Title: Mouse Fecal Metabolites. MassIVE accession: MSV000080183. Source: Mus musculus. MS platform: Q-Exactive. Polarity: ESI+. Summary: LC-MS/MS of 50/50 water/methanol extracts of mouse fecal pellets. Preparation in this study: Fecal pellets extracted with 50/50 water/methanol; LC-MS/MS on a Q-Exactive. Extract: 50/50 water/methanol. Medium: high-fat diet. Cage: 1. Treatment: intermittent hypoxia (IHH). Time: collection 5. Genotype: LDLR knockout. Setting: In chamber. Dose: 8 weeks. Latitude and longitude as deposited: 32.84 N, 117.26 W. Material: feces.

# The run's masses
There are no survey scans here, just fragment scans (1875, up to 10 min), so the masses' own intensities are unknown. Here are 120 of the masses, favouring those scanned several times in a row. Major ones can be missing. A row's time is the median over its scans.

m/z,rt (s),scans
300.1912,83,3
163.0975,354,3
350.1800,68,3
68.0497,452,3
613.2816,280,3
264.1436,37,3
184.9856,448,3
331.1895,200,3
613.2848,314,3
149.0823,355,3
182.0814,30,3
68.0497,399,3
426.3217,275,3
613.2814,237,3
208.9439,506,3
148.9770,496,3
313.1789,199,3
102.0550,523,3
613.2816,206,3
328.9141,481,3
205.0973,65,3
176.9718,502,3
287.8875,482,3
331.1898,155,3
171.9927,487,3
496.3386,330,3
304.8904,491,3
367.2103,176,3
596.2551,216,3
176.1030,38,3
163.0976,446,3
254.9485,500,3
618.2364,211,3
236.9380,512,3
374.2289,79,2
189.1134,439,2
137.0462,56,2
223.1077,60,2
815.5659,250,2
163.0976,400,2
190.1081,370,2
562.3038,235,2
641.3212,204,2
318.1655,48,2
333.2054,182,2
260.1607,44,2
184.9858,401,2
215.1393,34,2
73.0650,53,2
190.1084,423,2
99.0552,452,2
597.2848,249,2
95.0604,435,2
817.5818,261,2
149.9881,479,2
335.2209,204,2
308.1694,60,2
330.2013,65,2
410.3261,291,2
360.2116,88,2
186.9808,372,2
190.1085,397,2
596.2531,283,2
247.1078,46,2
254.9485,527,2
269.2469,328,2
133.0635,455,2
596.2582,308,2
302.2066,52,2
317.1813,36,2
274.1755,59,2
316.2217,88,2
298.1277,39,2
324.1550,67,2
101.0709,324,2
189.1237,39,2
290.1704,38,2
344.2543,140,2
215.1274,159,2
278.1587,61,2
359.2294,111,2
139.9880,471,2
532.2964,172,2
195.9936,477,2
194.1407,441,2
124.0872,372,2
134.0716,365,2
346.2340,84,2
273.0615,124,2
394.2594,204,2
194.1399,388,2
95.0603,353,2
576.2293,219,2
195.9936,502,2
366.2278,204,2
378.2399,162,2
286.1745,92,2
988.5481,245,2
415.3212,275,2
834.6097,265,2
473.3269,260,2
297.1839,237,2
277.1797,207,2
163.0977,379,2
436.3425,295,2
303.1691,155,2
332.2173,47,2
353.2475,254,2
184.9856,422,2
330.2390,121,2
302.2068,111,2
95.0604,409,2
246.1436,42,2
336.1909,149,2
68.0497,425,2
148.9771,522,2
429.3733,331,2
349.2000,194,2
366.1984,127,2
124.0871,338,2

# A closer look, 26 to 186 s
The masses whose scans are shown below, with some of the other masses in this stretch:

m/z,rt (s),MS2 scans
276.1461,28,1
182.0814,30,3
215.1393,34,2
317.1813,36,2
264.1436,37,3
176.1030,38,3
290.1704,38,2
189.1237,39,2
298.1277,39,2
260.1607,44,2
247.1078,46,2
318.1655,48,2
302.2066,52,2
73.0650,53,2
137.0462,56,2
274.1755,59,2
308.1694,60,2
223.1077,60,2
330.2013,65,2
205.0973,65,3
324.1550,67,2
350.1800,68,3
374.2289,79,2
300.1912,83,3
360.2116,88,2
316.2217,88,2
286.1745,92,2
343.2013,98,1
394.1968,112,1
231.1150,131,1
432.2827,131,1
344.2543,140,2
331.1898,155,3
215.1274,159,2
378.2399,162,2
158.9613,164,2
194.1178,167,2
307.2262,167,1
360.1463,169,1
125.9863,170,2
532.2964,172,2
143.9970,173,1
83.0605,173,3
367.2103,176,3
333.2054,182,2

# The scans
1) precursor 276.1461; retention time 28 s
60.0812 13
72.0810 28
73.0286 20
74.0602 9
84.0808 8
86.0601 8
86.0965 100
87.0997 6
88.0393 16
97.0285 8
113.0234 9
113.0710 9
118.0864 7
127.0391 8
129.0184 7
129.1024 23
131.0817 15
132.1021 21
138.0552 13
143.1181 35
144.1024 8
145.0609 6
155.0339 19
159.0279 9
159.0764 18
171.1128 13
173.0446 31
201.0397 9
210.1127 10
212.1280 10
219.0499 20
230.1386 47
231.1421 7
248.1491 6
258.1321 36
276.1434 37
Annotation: The ion is C12H22NO6+.
Peak formulas, by exact mass: m/z 276.1434 C12H22NO6+ (precursor); m/z 258.1321 C12H20NO5+; m/z 248.1491 C11H22NO5+; m/z 230.1386 C11H20NO4+; m/z 212.1280 C11H18NO3+; m/z 210.1127 C11H16NO3+; m/z 173.0446 C7H9O5+; m/z 159.0279 C6H7O5+; m/z 144.1024 C7H14NO2+; m/z 138.0552 C7H8NO2+; m/z 132.1021 C6H14NO2+; m/z 129.0184 C5H5O4+; m/z 127.0391 C6H7O3+; m/z 118.0864 C5H12NO2+; m/z 113.0234 C5H5O3+; m/z 97.0285 C5H5O2+; m/z 88.0393 C3H6NO2+; m/z 86.0965 C5H12N+; m/z 86.0601 C4H8NO+; m/z 84.0808 C5H10N+; m/z 74.0602 C3H8NO+; m/z 73.0286 C3H5O2+; m/z 72.0810 C4H10N+; m/z 60.0812 C3H10N+

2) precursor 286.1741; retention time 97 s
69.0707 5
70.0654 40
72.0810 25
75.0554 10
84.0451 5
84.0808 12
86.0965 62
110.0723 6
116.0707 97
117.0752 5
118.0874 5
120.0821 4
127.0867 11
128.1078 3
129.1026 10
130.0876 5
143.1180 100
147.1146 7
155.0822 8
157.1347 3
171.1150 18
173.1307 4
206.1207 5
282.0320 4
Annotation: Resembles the [M+H]+ spectrum of Leucylproline (CC(C)CC(N)C(=O)N1CCCC1C(=O)O, m/z 229.1547); the precursor differs by +C2H3NO. (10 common, 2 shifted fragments) Ion C13H24N3O4+, neutral C13H23N3O4. The formula is firmer than the structure.
Peak formulas, by exact mass: m/z 143.1180 C7H15N2O+; m/z 129.1026 C6H13N2O+; m/z 127.0867 C6H11N2O+; m/z 116.0707 C5H10NO2+; m/z 86.0965 C5H12N+; m/z 84.0808 C5H10N+; m/z 84.0451 C4H6NO+; m/z 72.0810 C4H10N+; m/z 70.0654 C4H8N+; m/z 69.0707 C5H9+

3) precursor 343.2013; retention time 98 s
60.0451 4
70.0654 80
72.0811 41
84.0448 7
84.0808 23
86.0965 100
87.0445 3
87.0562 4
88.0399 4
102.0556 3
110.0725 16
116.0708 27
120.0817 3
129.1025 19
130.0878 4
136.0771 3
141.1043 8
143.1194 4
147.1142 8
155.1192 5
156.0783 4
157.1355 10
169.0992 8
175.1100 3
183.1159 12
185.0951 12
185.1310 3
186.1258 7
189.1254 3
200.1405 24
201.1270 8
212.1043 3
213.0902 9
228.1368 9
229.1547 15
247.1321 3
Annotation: Tentative formulas, best first: C20H27N2O3+, score 0.75. If right, neutral C20H26N2O3, [M+H]+. If C20H27N2O3+: assigned product ions: 229.1547 C11H21N2O3+, 228.1368 C15H18NO+, 213.0902 C14H13O2+, 201.1270 C14H17O+, 185.0951 C13H13O+, 183.1159 C14H15+, 129.1025 C6H13N2O+, 116.0708 C5H10NO2+, 88.0399 C3H6NO2+, 87.0562 C3H7N2O+, 86.0965 C5H12N+, 84.0808 C5H10N+, 84.0448 C4H6NO+, 72.0811 C4H10N+, 70.0654 C4H8N+. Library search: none.

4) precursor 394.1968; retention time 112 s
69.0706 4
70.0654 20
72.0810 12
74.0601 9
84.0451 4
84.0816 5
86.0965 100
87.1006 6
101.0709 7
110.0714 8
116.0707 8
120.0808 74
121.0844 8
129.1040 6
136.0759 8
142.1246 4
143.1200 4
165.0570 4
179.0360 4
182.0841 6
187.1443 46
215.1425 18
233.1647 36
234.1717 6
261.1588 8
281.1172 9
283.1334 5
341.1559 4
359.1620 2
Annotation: C19H28N3O6+; most likely C19H27N3O6 as [M+H]+. No structure assigned. Class: Carboxylic acids and derivatives.
Peak formulas, by exact mass: m/z 283.1334 C18H19O3+; m/z 281.1172 C18H17O3+; m/z 261.1588 C15H21N2O2+; m/z 233.1647 C14H21N2O+; m/z 215.1425 C15H19O+; m/z 187.1443 C9H19N2O2+; m/z 136.0759 C8H10NO+; m/z 120.0808 C8H10N+; m/z 116.0707 C5H10NO2+; m/z 110.0714 C5H8N3+; m/z 101.0709 C4H9N2O+; m/z 86.0965 C5H12N+; m/z 84.0816 C5H10N+; m/z 84.0451 C4H6NO+; m/z 74.0601 C3H8NO+; m/z 72.0810 C4H10N+; m/z 70.0654 C4H8N+
Possible structures for C19H27N3O6 [M+H]+ (probability): Ile-Phe-Asp, CCC(C)C(N)C(=O)NC(Cc1ccccc1)C(=O)NC(CC(=O)O)C(=O)O, p=51%; Leu-Phe-Asp, CC(C)CC(N)C(=O)NC(Cc1ccccc1)C(=O)NC(CC(=O)O)C(=O)O, p=9%; none of these, p=40%

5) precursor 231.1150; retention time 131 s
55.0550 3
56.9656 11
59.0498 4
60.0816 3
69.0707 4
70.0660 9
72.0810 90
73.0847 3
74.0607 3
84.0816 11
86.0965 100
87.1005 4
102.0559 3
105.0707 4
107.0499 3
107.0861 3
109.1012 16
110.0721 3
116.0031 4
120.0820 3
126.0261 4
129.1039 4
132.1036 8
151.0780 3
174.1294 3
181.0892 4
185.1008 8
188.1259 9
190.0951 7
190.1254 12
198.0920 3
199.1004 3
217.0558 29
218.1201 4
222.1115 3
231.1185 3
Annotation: Tentative composition C10H19N2O2S+. This spectrum alone may not be enough to confirm it.
Peak formulas, by exact mass: m/z 231.1185 C10H19N2O2S+ (precursor); m/z 109.1012 C8H13+; m/z 86.0965 C5H12N+; m/z 84.0816 C5H10N+; m/z 72.0810 C4H10N+; m/z 70.0660 C4H8N+; m/z 69.0707 C5H9+

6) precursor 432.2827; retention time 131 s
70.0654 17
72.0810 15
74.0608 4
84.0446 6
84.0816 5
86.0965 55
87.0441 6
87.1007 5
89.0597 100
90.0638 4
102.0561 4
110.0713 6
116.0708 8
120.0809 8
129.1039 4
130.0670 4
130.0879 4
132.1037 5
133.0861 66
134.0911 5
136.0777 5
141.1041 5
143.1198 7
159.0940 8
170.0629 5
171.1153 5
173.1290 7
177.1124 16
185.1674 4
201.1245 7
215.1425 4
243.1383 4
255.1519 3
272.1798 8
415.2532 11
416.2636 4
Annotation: The ion is C18H42NO10+. Class: Organooxygen compounds.
Peak formulas, by exact mass: m/z 415.2532 C18H39O10+; m/z 177.1124 C8H17O4+; m/z 133.0861 C6H13O3+; m/z 89.0597 C4H9O2+; m/z 87.0441 C4H7O2+

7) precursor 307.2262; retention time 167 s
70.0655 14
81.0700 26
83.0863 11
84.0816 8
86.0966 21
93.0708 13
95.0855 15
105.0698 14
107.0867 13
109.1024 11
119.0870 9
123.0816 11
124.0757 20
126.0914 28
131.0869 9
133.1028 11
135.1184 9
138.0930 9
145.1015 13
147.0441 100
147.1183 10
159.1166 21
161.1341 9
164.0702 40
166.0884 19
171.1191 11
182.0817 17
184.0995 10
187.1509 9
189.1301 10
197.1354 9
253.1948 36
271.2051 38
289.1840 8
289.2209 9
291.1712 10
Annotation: Mass differences fit 2 H2O to 271.2051, 3 H2O to 253.1948. Small ions: 159.1166 C12H15+, 145.1015 C11H13+, 105.0698 C8H9+, 95.0855 C7H11+, 93.0708 C7H9+, 86.0966 C5H12N+, 84.0816 C5H10N+, 83.0863 C6H11+, 81.0700 C6H9+, 70.0655 C4H8N+. Often a marker: 86.0966 (leucine or isoleucine immonium); isomers are possible. No confident formula. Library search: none.

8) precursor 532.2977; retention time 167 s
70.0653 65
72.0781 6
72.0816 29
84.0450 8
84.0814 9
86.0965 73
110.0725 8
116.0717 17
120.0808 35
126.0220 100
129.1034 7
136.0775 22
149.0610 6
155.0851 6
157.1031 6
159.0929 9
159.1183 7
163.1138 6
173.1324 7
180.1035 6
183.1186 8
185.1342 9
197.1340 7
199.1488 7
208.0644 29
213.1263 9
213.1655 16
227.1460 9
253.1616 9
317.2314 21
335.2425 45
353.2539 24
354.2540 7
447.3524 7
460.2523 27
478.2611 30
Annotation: C26H46NO8S+; most likely C26H45NO8S as [M+H]+. No structure assigned. Class: Steroids and steroid derivatives.
Peak formulas, by exact mass: m/z 478.2611 C26H40NO5S+; m/z 460.2523 C26H38NO4S+; m/z 353.2539 C17H37O7+; m/z 253.1616 C15H25OS+; m/z 227.1460 C13H23OS+; m/z 213.1263 C15H17O+; m/z 208.0644 C7H14NO4S+; m/z 199.1488 C15H19+; m/z 173.1324 C13H17+; m/z 155.0851 C12H11+; m/z 126.0220 C2H8NO3S+; m/z 120.0808 C8H10N+; m/z 116.0717 C5H10NO2+; m/z 86.0965 C5H12N+; m/z 84.0814 C5H10N+; m/z 84.0450 C4H6NO+; m/z 72.0816 C4H10N+; m/z 70.0653 C4H8N+
Possible structures for C26H45NO8S [M+H]+ (probability): CC(CCC(=O)NCCS(=O)(=O)O)C1CCC2(O)C3C(O)CC4CC(O)CC(O)C4(C)C3CCC12C, p=4%; CC(CCC(=O)NCCS(=O)(=O)O)C1CCC2C3C(O)C(O)C4CC(O)CCC4(C)C3CC(O)C12C (in silico), p=3%; CC(CCC(=O)NCCS(=O)(=O)O)C1C(O)CC2C3C(O)C(O)C4CC(O)CCC4(C)C3CCC21C (in silico), p=3%; none of these, p=90%

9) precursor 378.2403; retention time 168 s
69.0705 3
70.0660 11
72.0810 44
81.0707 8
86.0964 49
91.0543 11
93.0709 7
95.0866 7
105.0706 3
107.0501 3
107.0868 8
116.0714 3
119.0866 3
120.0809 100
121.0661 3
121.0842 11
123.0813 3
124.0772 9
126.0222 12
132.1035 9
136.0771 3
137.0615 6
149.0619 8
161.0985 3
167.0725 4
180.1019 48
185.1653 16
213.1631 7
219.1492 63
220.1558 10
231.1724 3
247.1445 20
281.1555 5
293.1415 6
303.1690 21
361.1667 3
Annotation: Tentatively Phe-Val-Ile, CCC(C)C(NC(=O)C(NC(=O)C(N)Cc1ccccc1)C(C)C)C(=O)O or a related isomer (C20H31N3O4, [M+H]+).
Peak formulas, by exact mass: m/z 303.1690 C17H23N2O3+; m/z 281.1555 C19H21O2+; m/z 247.1445 C14H19N2O2+; m/z 220.1558 C10H22NO4+; m/z 219.1492 C13H19N2O+; m/z 213.1631 C16H21+; m/z 185.1653 C10H21N2O+; m/z 180.1019 C10H14NO2+; m/z 120.0809 C8H10N+; m/z 93.0709 C7H9+; m/z 91.0543 C7H7+; m/z 86.0964 C5H12N+; m/z 81.0707 C6H9+; m/z 72.0810 C4H10N+; m/z 70.0660 C4H8N+

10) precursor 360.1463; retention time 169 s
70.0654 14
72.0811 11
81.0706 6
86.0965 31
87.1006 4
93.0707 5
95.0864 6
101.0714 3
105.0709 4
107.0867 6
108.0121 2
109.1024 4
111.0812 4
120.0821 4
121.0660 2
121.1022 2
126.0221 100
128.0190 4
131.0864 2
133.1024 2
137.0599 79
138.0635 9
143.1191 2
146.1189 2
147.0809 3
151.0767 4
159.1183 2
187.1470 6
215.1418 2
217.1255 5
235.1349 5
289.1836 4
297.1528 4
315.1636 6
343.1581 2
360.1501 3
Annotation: C16H26NO6S+; most likely C16H25NO6S as [M+H]+. No structure assigned.
Peak formulas, by exact mass: m/z 360.1501 C16H26NO6S+ (precursor); m/z 235.1349 C11H23O3S+; m/z 217.1255 C11H21O2S+; m/z 187.1470 C14H19+; m/z 137.0599 C8H9O2+; m/z 126.0221 C2H8NO3S+; m/z 95.0864 C7H11+; m/z 93.0707 C7H9+; m/z 86.0965 C5H12N+; m/z 81.0706 C6H9+; m/z 72.0811 C4H10N+; m/z 70.0654 C4H8N+
Possible structures for C16H25NO6S [M+H]+ (probability): COc1cc(CCCCCCC(=O)NCCS(=O)(=O)O)ccc1O (in silico), p=19%; none of these, p=81%

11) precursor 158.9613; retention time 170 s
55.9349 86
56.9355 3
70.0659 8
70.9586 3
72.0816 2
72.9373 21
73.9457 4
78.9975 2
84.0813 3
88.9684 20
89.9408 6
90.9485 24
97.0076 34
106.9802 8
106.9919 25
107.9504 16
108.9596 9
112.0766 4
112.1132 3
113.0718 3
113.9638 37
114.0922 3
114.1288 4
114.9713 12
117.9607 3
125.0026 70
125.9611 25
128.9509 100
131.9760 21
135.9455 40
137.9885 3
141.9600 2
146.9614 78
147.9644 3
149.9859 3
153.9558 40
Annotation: Reads as salt cluster ion.

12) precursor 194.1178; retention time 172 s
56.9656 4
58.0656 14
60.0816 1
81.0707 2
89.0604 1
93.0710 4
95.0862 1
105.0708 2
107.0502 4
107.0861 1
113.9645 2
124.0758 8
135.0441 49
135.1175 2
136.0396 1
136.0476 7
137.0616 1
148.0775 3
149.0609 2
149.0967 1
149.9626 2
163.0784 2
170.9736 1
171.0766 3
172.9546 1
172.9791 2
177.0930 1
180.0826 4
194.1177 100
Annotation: C11H16NO2+; most likely C11H15NO2 as [M+H]+. No structure assigned.
Peak formulas, by exact mass: m/z 194.1177 C11H16NO2+ (precursor); m/z 135.0441 C8H7O2+; m/z 124.0758 C7H10NO+; m/z 107.0502 C7H7O+; m/z 58.0656 C3H8N+

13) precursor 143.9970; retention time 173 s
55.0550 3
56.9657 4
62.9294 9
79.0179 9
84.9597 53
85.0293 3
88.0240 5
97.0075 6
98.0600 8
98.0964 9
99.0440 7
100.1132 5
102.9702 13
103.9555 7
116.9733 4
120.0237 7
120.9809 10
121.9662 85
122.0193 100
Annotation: Reads as inorganic or metal-containing ion. A better scan would help confirm this.

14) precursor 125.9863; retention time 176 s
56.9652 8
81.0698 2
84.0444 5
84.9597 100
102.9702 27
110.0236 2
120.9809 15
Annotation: Likely calcium adduct ion: CaC3H4NO2+.

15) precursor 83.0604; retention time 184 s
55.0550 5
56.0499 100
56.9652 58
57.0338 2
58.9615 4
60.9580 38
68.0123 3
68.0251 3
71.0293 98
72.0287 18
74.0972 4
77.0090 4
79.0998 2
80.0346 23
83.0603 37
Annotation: The ion is C4H7N2+. A better scan would help confirm this. Much of the strong signal is not assigned to this ion.

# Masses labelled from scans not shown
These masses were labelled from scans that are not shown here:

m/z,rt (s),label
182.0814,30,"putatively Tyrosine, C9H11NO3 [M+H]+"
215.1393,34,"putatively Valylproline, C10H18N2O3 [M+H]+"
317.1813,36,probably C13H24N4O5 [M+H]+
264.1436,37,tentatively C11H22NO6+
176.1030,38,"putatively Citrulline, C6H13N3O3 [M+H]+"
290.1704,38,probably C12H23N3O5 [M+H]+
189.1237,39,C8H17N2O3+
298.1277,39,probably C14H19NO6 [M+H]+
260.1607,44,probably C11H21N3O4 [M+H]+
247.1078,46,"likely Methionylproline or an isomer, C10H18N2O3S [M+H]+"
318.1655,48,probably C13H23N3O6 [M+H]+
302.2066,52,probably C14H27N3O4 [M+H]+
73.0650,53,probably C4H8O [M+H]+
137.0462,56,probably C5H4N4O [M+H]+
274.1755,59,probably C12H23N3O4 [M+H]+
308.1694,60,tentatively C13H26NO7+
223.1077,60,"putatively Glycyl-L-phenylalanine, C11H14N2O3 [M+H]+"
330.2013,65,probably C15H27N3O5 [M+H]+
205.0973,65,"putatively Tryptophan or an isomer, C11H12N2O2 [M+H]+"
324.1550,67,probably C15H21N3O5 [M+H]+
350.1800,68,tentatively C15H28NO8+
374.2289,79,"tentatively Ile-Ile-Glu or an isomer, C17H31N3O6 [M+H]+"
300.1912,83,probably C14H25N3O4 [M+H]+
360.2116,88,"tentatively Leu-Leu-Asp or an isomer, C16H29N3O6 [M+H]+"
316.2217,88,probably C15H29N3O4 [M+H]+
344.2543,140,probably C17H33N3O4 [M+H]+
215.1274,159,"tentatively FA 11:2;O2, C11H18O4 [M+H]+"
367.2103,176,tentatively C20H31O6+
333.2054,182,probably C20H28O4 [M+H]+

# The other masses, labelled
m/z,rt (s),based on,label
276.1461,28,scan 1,C12H22NO6+
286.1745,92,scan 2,probably C13H23N3O4 [M+H]+
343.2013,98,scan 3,not assigned
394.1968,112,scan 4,probably C19H27N3O6 [M+H]+
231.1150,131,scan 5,tentatively C10H19N2O2S+
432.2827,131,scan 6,C18H42NO10+
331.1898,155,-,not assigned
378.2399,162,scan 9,"tentatively Phe-Val-Ile or an isomer, C20H31N3O4 [M+H]+"
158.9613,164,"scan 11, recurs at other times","probably a salt cluster ion (perhaps background, or a peak's tail)"
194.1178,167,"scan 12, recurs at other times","probably C11H15NO2 [M+H]+ (perhaps background, or a peak's tail)"
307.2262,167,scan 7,not assigned
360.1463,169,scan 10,probably C16H25NO6S [M+H]+
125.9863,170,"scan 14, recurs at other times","probably a calcium adduct ion (perhaps background, or a peak's tail)"
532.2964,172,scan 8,probably C26H45NO8S [M+H]+
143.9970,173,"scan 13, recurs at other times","probably an inorganic or metal-containing ion (perhaps background, or a peak's tail)"
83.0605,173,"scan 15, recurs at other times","probably C4H7N2+ (the spectrum may be mixed) (perhaps background, or a peak's tail)"